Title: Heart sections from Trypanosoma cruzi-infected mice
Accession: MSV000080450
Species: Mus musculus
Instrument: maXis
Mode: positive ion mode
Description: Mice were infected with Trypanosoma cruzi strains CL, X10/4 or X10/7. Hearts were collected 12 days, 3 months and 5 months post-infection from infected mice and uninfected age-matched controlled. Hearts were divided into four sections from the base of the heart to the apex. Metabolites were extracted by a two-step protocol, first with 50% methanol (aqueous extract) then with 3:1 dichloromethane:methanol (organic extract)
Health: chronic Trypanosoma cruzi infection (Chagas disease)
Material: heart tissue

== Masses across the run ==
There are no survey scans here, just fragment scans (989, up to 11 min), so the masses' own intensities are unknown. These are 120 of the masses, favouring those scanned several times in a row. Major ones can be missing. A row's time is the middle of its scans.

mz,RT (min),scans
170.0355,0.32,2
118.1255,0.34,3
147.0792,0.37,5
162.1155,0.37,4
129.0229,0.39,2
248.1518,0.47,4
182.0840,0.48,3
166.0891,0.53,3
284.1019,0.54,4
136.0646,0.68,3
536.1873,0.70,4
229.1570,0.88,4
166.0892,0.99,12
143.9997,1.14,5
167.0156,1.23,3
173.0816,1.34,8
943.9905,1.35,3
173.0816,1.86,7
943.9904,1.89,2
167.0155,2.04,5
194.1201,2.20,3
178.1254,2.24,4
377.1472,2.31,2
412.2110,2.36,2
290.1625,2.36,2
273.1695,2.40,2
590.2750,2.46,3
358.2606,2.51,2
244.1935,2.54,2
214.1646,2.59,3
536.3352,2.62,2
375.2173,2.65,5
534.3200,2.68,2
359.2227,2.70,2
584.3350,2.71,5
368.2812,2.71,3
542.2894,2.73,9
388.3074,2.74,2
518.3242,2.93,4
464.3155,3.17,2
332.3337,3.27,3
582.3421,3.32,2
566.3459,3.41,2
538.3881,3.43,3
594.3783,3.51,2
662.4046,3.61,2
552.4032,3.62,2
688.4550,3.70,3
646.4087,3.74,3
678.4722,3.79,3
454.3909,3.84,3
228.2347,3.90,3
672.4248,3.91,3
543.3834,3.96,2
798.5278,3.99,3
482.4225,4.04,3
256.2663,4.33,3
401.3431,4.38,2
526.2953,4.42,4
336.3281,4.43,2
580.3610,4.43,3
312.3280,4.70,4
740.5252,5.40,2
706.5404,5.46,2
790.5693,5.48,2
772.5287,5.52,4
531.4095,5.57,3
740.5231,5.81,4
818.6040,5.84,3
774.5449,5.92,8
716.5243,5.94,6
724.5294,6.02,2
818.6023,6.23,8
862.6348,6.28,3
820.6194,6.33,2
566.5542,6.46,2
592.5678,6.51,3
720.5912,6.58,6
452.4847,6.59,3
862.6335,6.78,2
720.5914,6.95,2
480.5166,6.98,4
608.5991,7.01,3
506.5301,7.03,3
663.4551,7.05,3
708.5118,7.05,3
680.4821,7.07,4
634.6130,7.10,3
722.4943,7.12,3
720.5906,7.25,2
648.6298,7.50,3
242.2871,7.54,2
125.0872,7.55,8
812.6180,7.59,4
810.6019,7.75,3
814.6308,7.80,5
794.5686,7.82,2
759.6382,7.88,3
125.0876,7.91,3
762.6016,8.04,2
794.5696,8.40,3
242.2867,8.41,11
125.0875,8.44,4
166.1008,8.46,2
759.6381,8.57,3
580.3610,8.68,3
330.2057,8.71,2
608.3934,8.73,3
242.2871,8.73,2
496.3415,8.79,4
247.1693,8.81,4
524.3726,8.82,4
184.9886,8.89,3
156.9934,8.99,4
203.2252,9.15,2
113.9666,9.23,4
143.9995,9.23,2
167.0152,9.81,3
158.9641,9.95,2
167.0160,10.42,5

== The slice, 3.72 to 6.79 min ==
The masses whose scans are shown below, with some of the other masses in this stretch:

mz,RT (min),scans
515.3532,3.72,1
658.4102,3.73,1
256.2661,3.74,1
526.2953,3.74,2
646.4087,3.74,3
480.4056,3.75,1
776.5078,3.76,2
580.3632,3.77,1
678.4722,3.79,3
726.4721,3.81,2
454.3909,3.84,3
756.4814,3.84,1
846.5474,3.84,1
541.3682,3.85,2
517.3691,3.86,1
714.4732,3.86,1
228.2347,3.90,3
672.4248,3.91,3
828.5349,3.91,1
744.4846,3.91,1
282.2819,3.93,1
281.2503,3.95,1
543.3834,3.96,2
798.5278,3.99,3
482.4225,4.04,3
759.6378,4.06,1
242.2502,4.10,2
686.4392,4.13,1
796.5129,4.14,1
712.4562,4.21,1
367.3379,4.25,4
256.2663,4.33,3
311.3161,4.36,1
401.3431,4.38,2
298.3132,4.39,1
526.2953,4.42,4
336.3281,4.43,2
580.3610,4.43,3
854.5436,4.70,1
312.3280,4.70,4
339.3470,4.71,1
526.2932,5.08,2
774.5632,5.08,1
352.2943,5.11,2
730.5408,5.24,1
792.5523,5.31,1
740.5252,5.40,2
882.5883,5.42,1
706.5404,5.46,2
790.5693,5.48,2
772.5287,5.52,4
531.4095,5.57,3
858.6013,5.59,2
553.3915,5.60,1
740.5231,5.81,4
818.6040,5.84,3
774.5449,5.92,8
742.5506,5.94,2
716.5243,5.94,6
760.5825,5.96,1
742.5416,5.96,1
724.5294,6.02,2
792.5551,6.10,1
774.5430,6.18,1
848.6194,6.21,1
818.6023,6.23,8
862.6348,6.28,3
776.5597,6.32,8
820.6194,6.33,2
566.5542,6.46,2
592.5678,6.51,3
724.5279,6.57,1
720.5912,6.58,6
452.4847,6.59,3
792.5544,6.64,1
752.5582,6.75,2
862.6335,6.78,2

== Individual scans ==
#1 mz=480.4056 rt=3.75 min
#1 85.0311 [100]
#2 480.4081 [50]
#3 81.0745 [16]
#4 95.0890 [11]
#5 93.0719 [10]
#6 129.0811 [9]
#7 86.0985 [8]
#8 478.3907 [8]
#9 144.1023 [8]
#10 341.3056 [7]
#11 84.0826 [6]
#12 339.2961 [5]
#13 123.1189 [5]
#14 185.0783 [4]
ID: Composition C29H54NO4+; not identified further. Some main peaks are unassigned, so the spectrum may be mixed.

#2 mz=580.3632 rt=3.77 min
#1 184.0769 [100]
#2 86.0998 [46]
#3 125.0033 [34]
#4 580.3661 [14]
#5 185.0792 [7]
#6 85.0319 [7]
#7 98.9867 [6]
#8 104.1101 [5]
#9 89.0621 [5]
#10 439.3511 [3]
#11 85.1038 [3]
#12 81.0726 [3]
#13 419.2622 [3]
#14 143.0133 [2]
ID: C28H55NO9P+; most likely C28H54NO9P as [M+H]+. No structure assigned. A better scan would help confirm this.

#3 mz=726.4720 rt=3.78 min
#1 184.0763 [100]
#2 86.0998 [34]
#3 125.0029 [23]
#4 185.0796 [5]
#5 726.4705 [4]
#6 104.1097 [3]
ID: Ion formula probably C39H69NO9P+. Another ion of the same compound would help confirm this.

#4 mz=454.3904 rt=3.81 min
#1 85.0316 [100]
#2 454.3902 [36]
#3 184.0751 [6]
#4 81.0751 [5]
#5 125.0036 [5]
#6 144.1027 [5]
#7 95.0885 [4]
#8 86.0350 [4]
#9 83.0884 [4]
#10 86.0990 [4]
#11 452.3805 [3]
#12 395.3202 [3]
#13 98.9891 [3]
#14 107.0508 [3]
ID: Composition C27H52NO4+; not identified further. Some main peaks are unassigned, so the spectrum may be mixed.

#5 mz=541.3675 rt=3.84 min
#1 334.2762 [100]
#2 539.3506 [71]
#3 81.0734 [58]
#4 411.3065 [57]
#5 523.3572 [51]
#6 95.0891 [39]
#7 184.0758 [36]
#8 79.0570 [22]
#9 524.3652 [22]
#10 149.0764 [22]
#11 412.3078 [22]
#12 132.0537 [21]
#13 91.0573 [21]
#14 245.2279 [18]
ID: Mass differences fit H2O to 523.3572. No formula scored well. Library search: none.

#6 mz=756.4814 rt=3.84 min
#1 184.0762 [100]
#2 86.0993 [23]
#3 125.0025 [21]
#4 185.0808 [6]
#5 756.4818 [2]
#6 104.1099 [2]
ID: Probably PS 34:4, C40H70NO10P, as [M+H]+.

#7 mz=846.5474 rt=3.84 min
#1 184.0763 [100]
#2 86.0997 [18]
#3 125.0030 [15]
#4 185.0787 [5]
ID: Tentatively the lipid PC 36:4;O4 (C44H80NO12P, [M+H]+).

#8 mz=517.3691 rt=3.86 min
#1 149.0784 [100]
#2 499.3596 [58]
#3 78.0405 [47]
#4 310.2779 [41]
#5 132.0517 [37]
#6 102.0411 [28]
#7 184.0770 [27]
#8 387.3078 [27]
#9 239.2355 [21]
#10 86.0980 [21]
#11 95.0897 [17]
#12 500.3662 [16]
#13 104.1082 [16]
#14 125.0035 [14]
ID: C27H53N2O5S+; most likely C27H52N2O5S as [M+H]+. No structure assigned. A better scan would help confirm this.
Peak assignments: 86.0980 = C5H12N+; 104.1082 = C5H14NO+; 239.2355 = C16H31O+; 499.3596 = C27H51N2O4S+ loss of H2O

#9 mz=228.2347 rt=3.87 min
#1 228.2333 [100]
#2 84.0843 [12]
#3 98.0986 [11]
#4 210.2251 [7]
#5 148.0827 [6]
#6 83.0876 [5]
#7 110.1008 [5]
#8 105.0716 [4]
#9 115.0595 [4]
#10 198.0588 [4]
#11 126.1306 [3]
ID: Ion formula probably C14H30NO+. A better scan would help confirm this.

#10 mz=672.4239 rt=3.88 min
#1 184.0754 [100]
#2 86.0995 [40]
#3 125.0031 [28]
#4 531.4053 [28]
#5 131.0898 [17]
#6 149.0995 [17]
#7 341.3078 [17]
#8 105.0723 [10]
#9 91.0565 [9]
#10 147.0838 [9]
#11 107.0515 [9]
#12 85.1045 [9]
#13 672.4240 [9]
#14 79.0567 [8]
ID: Ion formula probably C35H63NO9P+.
Peak assignments: 531.4053 = C33H55O5+; 672.4240 = precursor

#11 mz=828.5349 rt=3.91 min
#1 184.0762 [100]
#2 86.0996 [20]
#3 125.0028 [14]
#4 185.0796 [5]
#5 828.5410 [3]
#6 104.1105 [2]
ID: Ion formula probably C44H79NO11P+.

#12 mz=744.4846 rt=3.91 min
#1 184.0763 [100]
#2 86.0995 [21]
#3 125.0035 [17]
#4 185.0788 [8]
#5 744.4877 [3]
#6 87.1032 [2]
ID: Probably PS 33:3, C39H70NO10P, as [M+H]+.

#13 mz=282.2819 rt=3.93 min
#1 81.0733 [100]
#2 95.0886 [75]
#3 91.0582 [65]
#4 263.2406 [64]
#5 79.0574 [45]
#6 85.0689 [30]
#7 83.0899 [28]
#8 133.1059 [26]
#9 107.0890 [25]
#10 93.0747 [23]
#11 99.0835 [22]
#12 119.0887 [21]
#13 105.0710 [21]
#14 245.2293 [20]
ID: Ion formula probably C18H36NO+. A better scan would help confirm this. Some main peaks are unassigned, so the spectrum may be mixed.

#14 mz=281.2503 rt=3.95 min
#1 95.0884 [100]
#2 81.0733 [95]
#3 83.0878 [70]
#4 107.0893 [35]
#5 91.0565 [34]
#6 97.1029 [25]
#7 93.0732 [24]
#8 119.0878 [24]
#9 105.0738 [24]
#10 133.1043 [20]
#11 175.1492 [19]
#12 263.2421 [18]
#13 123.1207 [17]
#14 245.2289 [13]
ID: Ion formula probably C18H33O2+. Some main peaks are unassigned, so the spectrum may be mixed.

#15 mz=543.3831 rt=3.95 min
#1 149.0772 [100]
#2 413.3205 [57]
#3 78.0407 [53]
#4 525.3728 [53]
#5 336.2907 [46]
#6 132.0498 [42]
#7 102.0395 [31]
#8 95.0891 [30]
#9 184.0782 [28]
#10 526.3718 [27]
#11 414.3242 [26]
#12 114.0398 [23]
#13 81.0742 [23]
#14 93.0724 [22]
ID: Ion formula probably C29H55N2O5S+. A better scan would help confirm this. Some main peaks are unassigned, so the spectrum may be mixed.

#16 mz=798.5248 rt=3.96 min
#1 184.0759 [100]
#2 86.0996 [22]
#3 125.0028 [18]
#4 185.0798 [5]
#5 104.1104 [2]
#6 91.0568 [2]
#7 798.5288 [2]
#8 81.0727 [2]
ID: Ion formula probably C41H78NNaO10P+. Another ion of the same compound would help confirm this.

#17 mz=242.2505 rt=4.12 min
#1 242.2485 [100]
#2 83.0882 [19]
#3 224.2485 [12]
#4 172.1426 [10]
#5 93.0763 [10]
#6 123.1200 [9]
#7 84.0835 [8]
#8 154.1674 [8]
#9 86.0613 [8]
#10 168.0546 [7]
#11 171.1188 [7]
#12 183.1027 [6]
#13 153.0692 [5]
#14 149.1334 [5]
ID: Ion formula probably C15H32NO+. A better scan would help confirm this.

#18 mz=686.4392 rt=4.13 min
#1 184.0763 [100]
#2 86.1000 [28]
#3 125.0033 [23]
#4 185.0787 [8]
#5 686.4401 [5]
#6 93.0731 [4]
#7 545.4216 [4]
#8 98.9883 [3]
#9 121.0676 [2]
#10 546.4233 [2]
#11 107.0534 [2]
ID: Ion formula probably C36H65NO9P+. Class: Glycerophospholipids.
Peak assignments: 545.4216 = C34H57O5+; 686.4401 = precursor

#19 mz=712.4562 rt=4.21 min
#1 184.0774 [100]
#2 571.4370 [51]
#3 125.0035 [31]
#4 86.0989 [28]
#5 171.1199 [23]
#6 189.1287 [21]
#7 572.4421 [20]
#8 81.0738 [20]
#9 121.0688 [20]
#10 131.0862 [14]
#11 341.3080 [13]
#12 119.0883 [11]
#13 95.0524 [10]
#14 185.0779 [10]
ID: Ion formula probably C38H67NO9P+.
Peak assignments: 131.0862 = C10H11+; 189.1287 = C13H17O+; 571.4370 = C36H59O5+

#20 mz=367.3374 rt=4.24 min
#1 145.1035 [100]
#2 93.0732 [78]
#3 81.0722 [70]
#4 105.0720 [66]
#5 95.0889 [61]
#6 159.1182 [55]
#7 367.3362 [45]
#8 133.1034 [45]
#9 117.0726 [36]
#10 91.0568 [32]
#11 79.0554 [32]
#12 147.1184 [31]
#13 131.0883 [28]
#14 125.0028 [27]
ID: Ion formula probably C27H43+. Some main peaks are unassigned, so the spectrum may be mixed.

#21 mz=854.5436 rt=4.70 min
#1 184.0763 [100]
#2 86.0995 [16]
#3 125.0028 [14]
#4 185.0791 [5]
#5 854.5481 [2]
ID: Tentatively the lipid PC 38:6;O3 (C46H80NO11P, [M+H]+).

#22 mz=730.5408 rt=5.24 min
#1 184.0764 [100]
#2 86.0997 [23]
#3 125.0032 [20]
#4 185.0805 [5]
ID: Composition C40H77NO8P+; not identified further.

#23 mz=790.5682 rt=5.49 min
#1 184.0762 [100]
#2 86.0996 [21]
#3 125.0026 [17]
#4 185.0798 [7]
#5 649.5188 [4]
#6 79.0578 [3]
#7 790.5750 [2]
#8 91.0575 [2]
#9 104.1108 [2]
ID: Lipid PC O-38:7 (C46H80NO7P, [M+H]+); chains and positions are not fixed.

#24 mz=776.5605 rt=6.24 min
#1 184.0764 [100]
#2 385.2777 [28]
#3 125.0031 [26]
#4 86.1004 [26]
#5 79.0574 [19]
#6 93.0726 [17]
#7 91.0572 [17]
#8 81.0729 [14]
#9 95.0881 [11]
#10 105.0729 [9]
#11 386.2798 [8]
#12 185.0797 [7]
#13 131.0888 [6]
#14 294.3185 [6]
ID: Ion formula probably C45H79NO7P+. A better scan would help confirm this.
Peak assignments: 294.3185 = C20H40N+

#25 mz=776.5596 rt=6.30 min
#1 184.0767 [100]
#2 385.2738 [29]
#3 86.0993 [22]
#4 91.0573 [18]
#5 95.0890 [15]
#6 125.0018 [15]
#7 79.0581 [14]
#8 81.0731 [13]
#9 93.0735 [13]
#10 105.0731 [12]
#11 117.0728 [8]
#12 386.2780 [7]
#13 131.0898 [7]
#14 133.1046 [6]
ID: Composition C45H79NO7P+; not identified further. A better scan would help confirm this.

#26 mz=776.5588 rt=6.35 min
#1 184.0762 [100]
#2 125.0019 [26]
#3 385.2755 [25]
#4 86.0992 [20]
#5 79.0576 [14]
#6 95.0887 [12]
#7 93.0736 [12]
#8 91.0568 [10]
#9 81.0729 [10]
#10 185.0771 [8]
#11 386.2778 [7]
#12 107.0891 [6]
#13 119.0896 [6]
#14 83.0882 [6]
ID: Composition C45H79NO7P+; not identified further. A better scan would help confirm this.

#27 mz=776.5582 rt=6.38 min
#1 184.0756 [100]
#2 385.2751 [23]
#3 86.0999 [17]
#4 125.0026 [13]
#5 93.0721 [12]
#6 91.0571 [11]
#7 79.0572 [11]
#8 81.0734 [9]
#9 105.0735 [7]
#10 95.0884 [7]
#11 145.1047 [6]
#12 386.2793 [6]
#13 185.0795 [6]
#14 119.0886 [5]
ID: Composition C45H79NO7P+; not identified further. Class: Glycerophospholipids. A better scan would help confirm this.

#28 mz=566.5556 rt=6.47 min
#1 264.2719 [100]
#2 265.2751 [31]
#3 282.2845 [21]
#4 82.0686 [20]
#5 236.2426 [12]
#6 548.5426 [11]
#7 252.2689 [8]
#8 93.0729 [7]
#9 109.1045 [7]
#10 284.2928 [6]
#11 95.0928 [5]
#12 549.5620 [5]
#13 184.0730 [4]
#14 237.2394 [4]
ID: Ion formula probably C36H72NO3+. A better scan would help confirm this. Some main peaks are unassigned, so the spectrum may be mixed.

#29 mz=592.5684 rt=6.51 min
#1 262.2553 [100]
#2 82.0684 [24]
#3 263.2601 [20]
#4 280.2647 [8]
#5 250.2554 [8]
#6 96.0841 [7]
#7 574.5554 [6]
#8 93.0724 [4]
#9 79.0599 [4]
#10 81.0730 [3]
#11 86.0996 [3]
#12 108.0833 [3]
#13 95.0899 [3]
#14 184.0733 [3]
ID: Tentatively the lipid Cer 38:2;O2 (C38H73NO3, [M+H]+).
Peak assignments: 250.2554 = C17H32N+; 262.2553 = C18H32N+; 280.2647 = C18H34NO+; 574.5554 = C38H72NO2+ loss of H2O

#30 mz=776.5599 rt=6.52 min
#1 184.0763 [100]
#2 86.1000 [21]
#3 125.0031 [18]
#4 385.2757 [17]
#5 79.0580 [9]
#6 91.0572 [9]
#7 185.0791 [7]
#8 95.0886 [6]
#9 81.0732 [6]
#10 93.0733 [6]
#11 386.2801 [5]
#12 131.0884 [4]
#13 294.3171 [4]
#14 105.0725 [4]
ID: Ion formula probably C45H79NO7P+. Class: Glycerophospholipids. A better scan would help confirm this.
Peak assignments: 294.3171 = C20H40N+

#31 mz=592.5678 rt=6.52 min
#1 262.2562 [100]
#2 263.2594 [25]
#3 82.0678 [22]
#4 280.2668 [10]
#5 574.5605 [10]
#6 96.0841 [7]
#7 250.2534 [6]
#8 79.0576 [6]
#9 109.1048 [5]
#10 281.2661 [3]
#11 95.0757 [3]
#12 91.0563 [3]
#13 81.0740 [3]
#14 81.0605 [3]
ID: Composition C38H74NO3+; not identified further. Some main peaks are unassigned, so the spectrum may be mixed.

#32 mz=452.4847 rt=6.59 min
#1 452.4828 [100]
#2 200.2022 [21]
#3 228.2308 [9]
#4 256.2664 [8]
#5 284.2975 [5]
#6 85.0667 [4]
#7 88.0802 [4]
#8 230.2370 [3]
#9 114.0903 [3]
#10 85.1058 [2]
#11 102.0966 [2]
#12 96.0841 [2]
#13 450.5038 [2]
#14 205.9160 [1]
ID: C30H62NO+; most likely C30H61NO as [M+H]+. No structure assigned.
Peak assignments: 114.0903 = C6H12NO+; 200.2022 = C12H26NO+; 228.2308 = C14H30NO+; 256.2664 = C16H34NO+; 284.2975 = C18H38NO+; 452.4828 = precursor
Candidates for C30H61NO [M+H]+, with the chance of each: 46% N-octadecyldodecanamide, CCCCCCCCCCCCCCCCCCNC(=O)CCCCCCCCCCC; 3% 2-decyl-3-methylnonadecanamide, CCCCCCCCCCCCCCCCC(C)C(CCCCCCCCCC)C(N)=O; 3% N-hexadecyltetradecanamide, CCCCCCCCCCCCCCCCNC(=O)CCCCCCCCCCCCC; 48% something else

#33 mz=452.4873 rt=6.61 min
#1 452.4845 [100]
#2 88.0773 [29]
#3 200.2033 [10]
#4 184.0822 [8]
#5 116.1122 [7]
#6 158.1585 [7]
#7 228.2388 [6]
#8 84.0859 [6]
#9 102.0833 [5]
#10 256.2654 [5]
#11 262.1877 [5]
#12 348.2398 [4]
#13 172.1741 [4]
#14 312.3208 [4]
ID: Ion formula probably C30H62NO+. A better scan would help confirm this.

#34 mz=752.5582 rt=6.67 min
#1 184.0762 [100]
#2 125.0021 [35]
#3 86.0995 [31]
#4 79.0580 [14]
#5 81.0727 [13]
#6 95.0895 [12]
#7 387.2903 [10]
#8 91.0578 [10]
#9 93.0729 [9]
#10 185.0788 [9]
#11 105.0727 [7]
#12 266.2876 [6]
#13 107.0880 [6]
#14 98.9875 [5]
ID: C43H79NO7P+; most likely C43H78NO7P as [M+H]+. No structure assigned. A better scan would help confirm this.
Peak assignments: 387.2903 = C25H39O3+

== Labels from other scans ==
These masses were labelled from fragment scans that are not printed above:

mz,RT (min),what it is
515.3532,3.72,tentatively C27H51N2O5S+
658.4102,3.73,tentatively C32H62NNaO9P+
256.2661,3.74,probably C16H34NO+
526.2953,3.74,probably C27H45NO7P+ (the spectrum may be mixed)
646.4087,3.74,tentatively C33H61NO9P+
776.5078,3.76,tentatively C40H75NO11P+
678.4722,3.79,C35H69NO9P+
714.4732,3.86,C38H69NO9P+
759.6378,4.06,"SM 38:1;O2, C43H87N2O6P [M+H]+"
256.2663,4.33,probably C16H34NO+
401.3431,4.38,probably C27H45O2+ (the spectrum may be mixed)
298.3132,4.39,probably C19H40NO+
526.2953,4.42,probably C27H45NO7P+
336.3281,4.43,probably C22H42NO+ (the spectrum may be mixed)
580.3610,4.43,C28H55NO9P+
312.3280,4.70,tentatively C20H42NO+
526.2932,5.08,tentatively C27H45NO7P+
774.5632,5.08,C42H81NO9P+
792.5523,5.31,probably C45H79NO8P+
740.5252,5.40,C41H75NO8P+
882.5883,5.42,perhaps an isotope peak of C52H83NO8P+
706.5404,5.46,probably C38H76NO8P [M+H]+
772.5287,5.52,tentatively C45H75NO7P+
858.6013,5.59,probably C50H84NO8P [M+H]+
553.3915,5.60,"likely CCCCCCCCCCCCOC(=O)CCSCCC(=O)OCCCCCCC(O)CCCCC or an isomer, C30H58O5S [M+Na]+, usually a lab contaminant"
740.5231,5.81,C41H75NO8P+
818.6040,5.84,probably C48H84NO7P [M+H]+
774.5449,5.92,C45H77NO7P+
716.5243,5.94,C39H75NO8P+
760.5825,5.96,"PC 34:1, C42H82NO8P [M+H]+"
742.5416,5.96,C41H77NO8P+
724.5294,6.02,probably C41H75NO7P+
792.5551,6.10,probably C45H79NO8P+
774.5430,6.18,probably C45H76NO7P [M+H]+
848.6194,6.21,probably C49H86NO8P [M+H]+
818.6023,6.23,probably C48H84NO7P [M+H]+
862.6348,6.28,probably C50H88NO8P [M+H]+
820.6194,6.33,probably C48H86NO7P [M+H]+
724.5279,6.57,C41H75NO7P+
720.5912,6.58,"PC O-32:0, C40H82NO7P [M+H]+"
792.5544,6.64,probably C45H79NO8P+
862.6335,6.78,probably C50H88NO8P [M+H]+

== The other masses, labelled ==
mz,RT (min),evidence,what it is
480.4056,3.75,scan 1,probably C29H54NO4+ (the spectrum may be mixed)
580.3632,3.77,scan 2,probably C28H54NO9P [M+H]+
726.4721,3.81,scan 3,tentatively C39H69NO9P+
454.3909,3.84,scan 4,probably C27H52NO4+ (the spectrum may be mixed)
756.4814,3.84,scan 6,"likely PS 34:4, C40H70NO10P [M+H]+"
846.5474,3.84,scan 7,"tentatively PC 36:4;O4, C44H80NO12P [M+H]+"
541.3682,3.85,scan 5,no label
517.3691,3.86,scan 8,probably C27H52N2O5S [M+H]+
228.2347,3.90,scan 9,tentatively C14H30NO+
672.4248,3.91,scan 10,tentatively C35H63NO9P+
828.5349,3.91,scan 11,tentatively C44H79NO11P+
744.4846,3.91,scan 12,"likely PS 33:3, C39H70NO10P [M+H]+"
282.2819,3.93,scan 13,tentatively C18H36NO+ (the spectrum may be mixed)
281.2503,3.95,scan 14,tentatively C18H33O2+ (the spectrum may be mixed)
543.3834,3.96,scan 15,tentatively C29H55N2O5S+ (the spectrum may be mixed)
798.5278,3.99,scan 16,tentatively C41H78NNaO10P+
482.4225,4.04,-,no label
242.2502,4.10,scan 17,tentatively C15H32NO+
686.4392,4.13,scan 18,tentatively C36H65NO9P+
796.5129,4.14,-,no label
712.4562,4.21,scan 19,tentatively C38H67NO9P+
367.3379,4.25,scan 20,tentatively C27H43+ (the spectrum may be mixed)
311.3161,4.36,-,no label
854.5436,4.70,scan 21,"tentatively PC 38:6;O3, C46H80NO11P [M+H]+"
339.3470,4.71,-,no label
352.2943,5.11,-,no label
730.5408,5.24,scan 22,C40H77NO8P+
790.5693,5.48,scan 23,"PC O-38:7, C46H80NO7P [M+H]+"
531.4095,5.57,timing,"probably [M+H]+ of the molecule that gives 553.3915 (likely CCCCCCCCCCCCOC(=O)CCSCCC(=O)OCCCCCCC(O)CCCCC or an isomer), usually a lab contaminant"
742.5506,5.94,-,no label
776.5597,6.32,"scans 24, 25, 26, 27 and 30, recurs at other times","tentatively C45H79NO7P+ (perhaps background, or a peak's tail)"
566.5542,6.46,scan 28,tentatively C36H72NO3+ (the spectrum may be mixed)
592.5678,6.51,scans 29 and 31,"tentatively Cer 38:2;O2, C38H73NO3 [M+H]+"
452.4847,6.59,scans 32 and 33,probably C30H61NO [M+H]+
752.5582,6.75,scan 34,probably C43H78NO7P [M+H]+

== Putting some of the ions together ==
- At 5.60 min, 2 masses probably come from one molecule, likely CCCCCCCCCCCCOC(=O)CCSCCC(=O)OCCCCCCC(O)CCCCC or an isomer (C30H58O5S), usually a lab contaminant: 553.3915 [M+Na]+ and 531.4095 [M+H]+.